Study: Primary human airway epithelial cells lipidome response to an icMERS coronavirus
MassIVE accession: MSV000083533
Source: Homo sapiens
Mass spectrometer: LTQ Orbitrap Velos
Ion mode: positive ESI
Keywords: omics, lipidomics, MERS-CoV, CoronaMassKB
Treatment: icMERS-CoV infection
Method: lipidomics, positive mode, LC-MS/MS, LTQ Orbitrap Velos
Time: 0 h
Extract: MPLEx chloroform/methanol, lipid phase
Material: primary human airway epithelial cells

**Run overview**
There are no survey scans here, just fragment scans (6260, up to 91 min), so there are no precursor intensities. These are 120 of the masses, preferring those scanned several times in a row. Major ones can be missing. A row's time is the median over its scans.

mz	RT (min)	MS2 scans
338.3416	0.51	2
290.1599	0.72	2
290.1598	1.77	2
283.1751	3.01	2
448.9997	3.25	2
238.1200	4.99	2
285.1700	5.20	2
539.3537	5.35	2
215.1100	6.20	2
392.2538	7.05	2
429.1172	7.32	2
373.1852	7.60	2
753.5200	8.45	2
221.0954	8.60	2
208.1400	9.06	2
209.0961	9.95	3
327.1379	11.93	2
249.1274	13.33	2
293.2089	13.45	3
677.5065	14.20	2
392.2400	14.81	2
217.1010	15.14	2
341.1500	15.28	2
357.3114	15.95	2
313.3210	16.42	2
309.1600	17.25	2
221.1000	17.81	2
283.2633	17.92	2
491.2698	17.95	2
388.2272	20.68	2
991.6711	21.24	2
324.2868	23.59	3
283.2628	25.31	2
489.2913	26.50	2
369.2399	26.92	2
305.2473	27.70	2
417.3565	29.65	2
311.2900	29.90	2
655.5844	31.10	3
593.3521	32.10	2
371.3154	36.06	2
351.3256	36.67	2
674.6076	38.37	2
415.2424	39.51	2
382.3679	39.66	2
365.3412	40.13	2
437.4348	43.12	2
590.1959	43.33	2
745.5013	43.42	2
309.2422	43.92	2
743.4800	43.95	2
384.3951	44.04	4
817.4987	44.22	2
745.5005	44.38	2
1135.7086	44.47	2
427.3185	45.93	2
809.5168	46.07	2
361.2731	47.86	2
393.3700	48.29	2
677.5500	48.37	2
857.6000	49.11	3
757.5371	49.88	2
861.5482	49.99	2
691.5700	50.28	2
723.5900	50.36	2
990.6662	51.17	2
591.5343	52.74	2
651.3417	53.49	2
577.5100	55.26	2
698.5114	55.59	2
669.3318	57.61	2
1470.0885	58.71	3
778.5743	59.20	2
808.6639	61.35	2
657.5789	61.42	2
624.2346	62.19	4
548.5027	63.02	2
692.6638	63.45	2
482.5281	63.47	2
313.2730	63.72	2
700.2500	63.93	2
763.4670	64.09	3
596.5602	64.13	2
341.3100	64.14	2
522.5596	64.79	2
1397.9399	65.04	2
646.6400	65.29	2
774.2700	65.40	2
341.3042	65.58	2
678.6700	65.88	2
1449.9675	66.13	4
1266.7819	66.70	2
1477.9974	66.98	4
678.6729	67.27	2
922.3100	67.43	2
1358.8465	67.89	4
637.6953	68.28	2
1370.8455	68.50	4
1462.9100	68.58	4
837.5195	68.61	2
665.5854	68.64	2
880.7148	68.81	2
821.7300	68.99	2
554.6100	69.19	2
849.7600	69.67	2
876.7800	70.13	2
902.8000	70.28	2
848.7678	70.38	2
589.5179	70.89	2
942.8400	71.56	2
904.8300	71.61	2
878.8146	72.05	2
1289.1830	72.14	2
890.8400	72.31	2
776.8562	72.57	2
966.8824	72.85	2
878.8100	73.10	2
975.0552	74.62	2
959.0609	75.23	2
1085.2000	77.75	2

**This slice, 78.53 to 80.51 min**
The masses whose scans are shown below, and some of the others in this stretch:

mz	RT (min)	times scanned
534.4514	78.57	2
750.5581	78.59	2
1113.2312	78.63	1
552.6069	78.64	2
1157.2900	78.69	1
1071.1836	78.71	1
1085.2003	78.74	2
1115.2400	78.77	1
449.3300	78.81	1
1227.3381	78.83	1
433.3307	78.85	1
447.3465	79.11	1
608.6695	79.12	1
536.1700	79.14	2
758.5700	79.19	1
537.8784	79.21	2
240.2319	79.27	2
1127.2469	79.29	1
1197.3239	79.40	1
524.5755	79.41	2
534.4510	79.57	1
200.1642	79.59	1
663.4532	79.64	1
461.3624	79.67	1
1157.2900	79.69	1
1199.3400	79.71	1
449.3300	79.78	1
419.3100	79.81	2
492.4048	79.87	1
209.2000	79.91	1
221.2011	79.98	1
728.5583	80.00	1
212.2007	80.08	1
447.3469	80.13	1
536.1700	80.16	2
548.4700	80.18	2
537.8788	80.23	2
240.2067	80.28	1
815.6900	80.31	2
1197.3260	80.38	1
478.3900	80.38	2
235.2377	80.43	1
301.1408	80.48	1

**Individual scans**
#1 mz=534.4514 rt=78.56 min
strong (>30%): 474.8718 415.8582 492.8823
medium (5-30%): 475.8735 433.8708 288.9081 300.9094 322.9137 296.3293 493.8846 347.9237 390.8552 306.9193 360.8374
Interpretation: Tentative composition C33H60NO4+. A better scan would help confirm this.

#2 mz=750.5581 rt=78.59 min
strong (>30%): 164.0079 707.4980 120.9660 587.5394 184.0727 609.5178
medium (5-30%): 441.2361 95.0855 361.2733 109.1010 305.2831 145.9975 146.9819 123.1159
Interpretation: Fragments with one fitting formula: 123.1159 C9H15+, 109.1010 C8H13+, 95.0855 C7H11+.

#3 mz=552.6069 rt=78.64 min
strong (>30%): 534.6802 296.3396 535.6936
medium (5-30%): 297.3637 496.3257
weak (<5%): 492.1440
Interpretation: Likely inorganic or metal-containing ion. Estimated probability 0.80.

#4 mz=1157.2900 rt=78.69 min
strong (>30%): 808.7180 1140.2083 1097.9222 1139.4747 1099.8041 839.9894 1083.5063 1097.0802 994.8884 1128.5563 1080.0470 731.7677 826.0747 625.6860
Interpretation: Tentative composition C60H53O24+.

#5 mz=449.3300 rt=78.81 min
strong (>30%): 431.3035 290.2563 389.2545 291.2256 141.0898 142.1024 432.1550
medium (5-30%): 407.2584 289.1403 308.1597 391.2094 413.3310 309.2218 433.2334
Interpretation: Unassigned.

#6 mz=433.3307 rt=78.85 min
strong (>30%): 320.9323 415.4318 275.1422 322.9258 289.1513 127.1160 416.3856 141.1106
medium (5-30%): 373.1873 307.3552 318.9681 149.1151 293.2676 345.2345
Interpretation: Tentative composition C27H45O4+. Much of the strong signal is not assigned to this ion.

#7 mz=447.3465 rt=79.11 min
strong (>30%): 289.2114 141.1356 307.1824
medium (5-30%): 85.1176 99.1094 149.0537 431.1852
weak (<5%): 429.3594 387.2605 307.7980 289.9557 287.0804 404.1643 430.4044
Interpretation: Tentative composition C28H47O4+. A better scan would help confirm this. Much of the strong signal is not assigned to this ion.

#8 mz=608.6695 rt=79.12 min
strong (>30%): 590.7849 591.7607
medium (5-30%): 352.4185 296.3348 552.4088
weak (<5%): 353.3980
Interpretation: Tentative composition C41H86NO+.

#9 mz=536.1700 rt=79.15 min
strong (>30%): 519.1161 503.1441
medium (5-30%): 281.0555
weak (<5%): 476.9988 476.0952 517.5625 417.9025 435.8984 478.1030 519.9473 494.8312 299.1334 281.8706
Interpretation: Likely siloxane background ion. A better scan would help confirm this. Estimated probability 0.93.

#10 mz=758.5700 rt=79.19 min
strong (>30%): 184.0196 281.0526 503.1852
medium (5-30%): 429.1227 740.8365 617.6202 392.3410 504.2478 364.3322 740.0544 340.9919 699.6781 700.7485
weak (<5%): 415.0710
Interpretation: Tentative composition C42H81NO8P+.

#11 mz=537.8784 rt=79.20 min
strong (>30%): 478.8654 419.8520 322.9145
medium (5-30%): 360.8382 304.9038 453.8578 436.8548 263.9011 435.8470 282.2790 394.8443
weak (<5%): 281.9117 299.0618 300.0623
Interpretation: Likely inorganic or metal-containing ion. Estimated probability 0.80.

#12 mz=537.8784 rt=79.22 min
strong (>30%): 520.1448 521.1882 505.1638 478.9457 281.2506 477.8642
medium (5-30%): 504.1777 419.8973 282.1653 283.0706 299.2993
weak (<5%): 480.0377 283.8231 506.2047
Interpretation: Likely inorganic or metal-containing ion. A better scan would help confirm this. Estimated probability 0.78.

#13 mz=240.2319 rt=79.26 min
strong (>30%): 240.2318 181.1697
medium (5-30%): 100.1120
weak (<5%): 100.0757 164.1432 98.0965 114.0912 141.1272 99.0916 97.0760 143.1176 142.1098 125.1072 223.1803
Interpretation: Tentative composition C15H30NO+.

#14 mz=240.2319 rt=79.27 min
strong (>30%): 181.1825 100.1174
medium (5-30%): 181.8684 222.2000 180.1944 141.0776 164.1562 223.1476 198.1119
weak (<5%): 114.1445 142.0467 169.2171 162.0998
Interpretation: Tentative composition C15H30NO+. Estimated probability 0.79.
Ranked candidates for C15H29NO [M+H]+:
- 12-amino-2,6,10-trimethyldodeca-8,10-dien-2-ol, CC(C=CCC(C)CCCC(C)(C)O)=CCN, p=0.13
- not listed, p=0.87

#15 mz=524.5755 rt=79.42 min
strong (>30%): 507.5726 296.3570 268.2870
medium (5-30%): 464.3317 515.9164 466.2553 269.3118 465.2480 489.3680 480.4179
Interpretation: Tentative composition C35H74NO+.

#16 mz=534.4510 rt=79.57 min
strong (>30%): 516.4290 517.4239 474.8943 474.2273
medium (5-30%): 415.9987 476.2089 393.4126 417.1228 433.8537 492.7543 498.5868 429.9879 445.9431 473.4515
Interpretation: Tentative composition C33H60NO4+.

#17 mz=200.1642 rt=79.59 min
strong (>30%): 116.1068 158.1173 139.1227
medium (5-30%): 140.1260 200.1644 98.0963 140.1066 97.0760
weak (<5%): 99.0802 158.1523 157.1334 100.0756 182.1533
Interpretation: C11H22NO2+; most likely C11H21NO2 as [M+H]+. No structure assigned. Estimated probability 0.74.
Peak assignments:
- 200.1644 = C11H22NO2+ precursor
- 158.1173 = C8H16NO2+
- 140.1066 = C8H14NO+
- 116.1068 = C6H14NO+
- 98.0963 = C6H12N+

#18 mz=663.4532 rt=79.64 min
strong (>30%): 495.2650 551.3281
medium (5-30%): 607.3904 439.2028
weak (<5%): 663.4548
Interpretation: [M+H]+ of C42H63O4P, probably Tris(2,4-di-tert-butylphenyl)phosphate, CC(C)(C)c1ccc(OP(=O)(Oc2ccc(C(C)(C)C)cc2C(C)(C)C)Oc2ccc(C(C)(C)C)cc2C(C)(C)C)c(C(C)(C)C)c1. Estimated probability 0.80.
Ranked candidates for C42H63O4P [M+H]+:
- Tris(2,4-di-tert-butylphenyl)phosphate, CC(C)(C)c1ccc(OP(=O)(Oc2ccc(C(C)(C)C)cc2C(C)(C)C)Oc2ccc(C(C)(C)C)cc2C(C)(C)C)c(C(C)(C)C)c1, p=0.80
- tris(3,5-ditert-butylphenyl) phosphate, CC(C)(C)c1cc(OP(=O)(Oc2cc(C(C)(C)C)cc(C(C)(C)C)c2)Oc2cc(C(C)(C)C)cc(C(C)(C)C)c2)cc(C(C)(C)C)c1, p=0.04
- not listed, p=0.16
Peak assignments:
- 663.4548 = C42H64O4P+ precursor
- 607.3904 = C38H56O4P+
- 551.3281 = C34H48O4P+
- 495.2650 = C30H40O4P+
- 439.2028 = C26H32O4P+

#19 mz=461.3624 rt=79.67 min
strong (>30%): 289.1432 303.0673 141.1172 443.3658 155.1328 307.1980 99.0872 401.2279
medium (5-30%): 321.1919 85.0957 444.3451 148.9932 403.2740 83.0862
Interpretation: Tentative composition C29H49O4+. A better scan would help confirm this. Much of the strong signal is not assigned to this ion.

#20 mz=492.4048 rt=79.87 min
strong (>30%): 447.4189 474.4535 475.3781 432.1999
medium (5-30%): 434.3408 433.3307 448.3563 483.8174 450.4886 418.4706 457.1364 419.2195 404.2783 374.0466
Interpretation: Neutral losses: NH3 to 475.3781, C3H9N to 433.3307.

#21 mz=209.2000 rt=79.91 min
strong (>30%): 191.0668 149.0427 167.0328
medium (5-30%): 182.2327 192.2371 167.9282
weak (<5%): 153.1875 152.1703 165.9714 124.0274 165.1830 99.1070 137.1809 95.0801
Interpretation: Tentative composition C13H25N2+. A better scan would help confirm this. Much of the strong signal is not assigned to this ion.

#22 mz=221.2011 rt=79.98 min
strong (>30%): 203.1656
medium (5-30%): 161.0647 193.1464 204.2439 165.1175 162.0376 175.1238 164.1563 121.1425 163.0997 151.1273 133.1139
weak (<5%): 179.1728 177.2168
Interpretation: Tentative composition C14H25N2+. Estimated probability 0.59.
Peak assignments:
- 203.1656 = C14H21N+•

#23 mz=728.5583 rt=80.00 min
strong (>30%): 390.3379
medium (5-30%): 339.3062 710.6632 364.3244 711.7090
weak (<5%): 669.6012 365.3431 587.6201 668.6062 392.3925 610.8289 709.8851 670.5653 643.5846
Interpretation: C41H79NO7P+; most likely C41H78NO7P as [M+H]+. No structure assigned. A better scan would help confirm this. Estimated probability 0.86.
Peak assignments:
- 390.3379 = C25H44NO2+
- 365.3431 = C24H45O2+
- 339.3062 = C25H39+

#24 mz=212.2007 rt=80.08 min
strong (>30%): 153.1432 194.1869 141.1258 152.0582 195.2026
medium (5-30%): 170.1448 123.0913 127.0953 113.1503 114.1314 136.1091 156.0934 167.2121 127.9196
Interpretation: Tentative composition C13H26NO+. Much of the strong signal is not assigned to this ion.

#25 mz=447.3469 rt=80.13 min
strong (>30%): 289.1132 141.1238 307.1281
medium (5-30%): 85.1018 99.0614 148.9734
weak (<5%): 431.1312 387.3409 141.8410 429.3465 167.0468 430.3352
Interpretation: Tentative composition C28H47O4+. Much of the strong signal is not assigned to this ion.

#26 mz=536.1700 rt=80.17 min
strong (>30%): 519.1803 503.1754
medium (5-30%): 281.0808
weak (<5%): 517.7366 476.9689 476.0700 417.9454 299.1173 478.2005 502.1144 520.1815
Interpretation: Likely siloxane background ion. A better scan would help confirm this. Estimated probability 0.93.

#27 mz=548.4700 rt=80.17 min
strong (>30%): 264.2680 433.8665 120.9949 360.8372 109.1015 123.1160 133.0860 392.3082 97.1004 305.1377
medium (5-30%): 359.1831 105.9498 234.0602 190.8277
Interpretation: Tentative composition C34H62NO4+. A better scan would help confirm this.

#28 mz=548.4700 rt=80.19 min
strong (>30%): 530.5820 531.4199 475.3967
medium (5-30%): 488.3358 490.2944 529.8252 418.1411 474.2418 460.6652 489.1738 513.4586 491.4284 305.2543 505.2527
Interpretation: Tentative composition C34H62NO4+. A better scan would help confirm this. Much of the strong signal is not assigned to this ion.

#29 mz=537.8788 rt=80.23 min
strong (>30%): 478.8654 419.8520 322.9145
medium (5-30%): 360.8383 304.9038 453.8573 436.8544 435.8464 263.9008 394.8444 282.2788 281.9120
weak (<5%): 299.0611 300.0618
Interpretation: Likely inorganic or metal-containing ion. Estimated probability 0.80.

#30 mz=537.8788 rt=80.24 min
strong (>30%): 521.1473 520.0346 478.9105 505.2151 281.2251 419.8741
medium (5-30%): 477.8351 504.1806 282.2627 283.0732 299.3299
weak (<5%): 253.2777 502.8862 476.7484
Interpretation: Likely inorganic or metal-containing ion. A better scan would help confirm this. Estimated probability 0.78.

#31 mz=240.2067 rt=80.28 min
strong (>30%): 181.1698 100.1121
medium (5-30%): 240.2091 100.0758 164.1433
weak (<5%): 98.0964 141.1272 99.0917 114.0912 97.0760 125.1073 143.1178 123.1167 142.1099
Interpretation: Formula only (level 4): C13H25N3O, [M+H]+.
Peak assignments:
- 240.2091 = C13H26N3O+ precursor
- 181.1698 = C11H21N2+
- 164.1433 = C11H18N+
- 100.1121 = C6H14N+
- 100.0758 = C5H10NO+
- 98.0964 = C6H12N+

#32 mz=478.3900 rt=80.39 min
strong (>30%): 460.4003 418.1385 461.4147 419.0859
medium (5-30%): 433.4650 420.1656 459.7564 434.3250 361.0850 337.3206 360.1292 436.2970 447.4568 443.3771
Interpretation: Tentative composition C29H52NO4+. A better scan would help confirm this. Much of the strong signal is not assigned to this ion.

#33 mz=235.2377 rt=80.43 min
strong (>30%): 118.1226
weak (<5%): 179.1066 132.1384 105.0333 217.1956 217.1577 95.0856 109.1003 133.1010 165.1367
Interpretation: Composition C12H31N2O2+; not identified further. Estimated probability 0.97.
Peak assignments:
- 118.1226 = C6H16NO+

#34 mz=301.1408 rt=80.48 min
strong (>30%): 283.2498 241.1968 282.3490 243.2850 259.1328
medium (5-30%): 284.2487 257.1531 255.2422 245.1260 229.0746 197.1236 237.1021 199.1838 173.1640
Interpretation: Tentative composition C16H22NaO4+. Much of the strong signal is not assigned to this ion.

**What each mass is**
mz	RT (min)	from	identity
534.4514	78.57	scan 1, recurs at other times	tentatively C33H60NO4+ (perhaps background, or a peak's tail)
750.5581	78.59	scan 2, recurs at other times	unlabelled (perhaps background, or a peak's tail)
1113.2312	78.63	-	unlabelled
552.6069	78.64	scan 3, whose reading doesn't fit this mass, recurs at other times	unlabelled (perhaps background, or a peak's tail)
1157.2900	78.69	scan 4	tentatively C60H53O24+
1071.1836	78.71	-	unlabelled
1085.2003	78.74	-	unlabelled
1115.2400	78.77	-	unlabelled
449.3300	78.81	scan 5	unlabelled
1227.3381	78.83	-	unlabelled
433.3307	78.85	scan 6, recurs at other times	tentatively C27H45O4+ (the spectrum may be mixed) (perhaps background, or a peak's tail)
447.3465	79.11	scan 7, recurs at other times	tentatively C28H47O4+ (the spectrum may be mixed) (perhaps background, or a peak's tail)
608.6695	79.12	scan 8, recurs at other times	tentatively C41H86NO+ (perhaps background, or a peak's tail)
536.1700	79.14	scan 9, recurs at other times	probably a siloxane background ion (perhaps background, or a peak's tail)
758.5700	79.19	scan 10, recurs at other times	tentatively C42H81NO8P+ (perhaps background, or a peak's tail)
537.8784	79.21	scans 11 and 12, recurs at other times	probably an inorganic or metal-containing ion (perhaps background, or a peak's tail)
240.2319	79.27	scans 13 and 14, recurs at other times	tentatively C15H30NO+ (perhaps background, or a peak's tail)
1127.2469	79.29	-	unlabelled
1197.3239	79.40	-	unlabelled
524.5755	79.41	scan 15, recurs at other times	tentatively C35H74NO+ (perhaps background, or a peak's tail)
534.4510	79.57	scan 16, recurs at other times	tentatively C33H60NO4+ (perhaps background, or a peak's tail)
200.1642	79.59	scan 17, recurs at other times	probably C11H21NO2 [M+H]+ (perhaps background, or a peak's tail)
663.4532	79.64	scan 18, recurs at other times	likely Tris(2,4-di-tert-butylphenyl)phosphate, C42H63O4P [M+H]+, usually a lab contaminant (perhaps background, or a peak's tail)
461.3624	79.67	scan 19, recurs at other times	tentatively C29H49O4+ (the spectrum may be mixed) (perhaps background, or a peak's tail)
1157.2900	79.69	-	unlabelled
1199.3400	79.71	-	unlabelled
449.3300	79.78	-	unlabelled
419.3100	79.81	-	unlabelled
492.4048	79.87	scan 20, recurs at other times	unlabelled (perhaps background, or a peak's tail)
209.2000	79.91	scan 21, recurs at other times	tentatively C13H25N2+ (the spectrum may be mixed) (perhaps background, or a peak's tail)
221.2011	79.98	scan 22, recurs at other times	tentatively C14H25N2+ (perhaps background, or a peak's tail)
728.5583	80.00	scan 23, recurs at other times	probably C41H78NO7P [M+H]+ (perhaps background, or a peak's tail)
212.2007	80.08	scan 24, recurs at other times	tentatively C13H26NO+ (the spectrum may be mixed) (perhaps background, or a peak's tail)
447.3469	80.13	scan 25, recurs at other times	tentatively C28H47O4+ (the spectrum may be mixed) (perhaps background, or a peak's tail)
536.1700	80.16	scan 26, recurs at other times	probably a siloxane background ion (perhaps background, or a peak's tail)
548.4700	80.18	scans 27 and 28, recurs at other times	tentatively C34H62NO4+ (perhaps background, or a peak's tail)
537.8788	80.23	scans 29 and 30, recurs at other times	probably an inorganic or metal-containing ion (perhaps background, or a peak's tail)
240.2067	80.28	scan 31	probably C13H25N3O [M+H]+
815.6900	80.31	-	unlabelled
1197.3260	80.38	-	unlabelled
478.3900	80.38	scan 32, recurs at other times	tentatively C29H52NO4+ (the spectrum may be mixed) (perhaps background, or a peak's tail)
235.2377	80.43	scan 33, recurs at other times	C12H31N2O2+ (perhaps background, or a peak's tail)
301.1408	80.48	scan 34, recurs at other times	tentatively C16H22NaO4+ (the spectrum may be mixed) (perhaps background, or a peak's tail)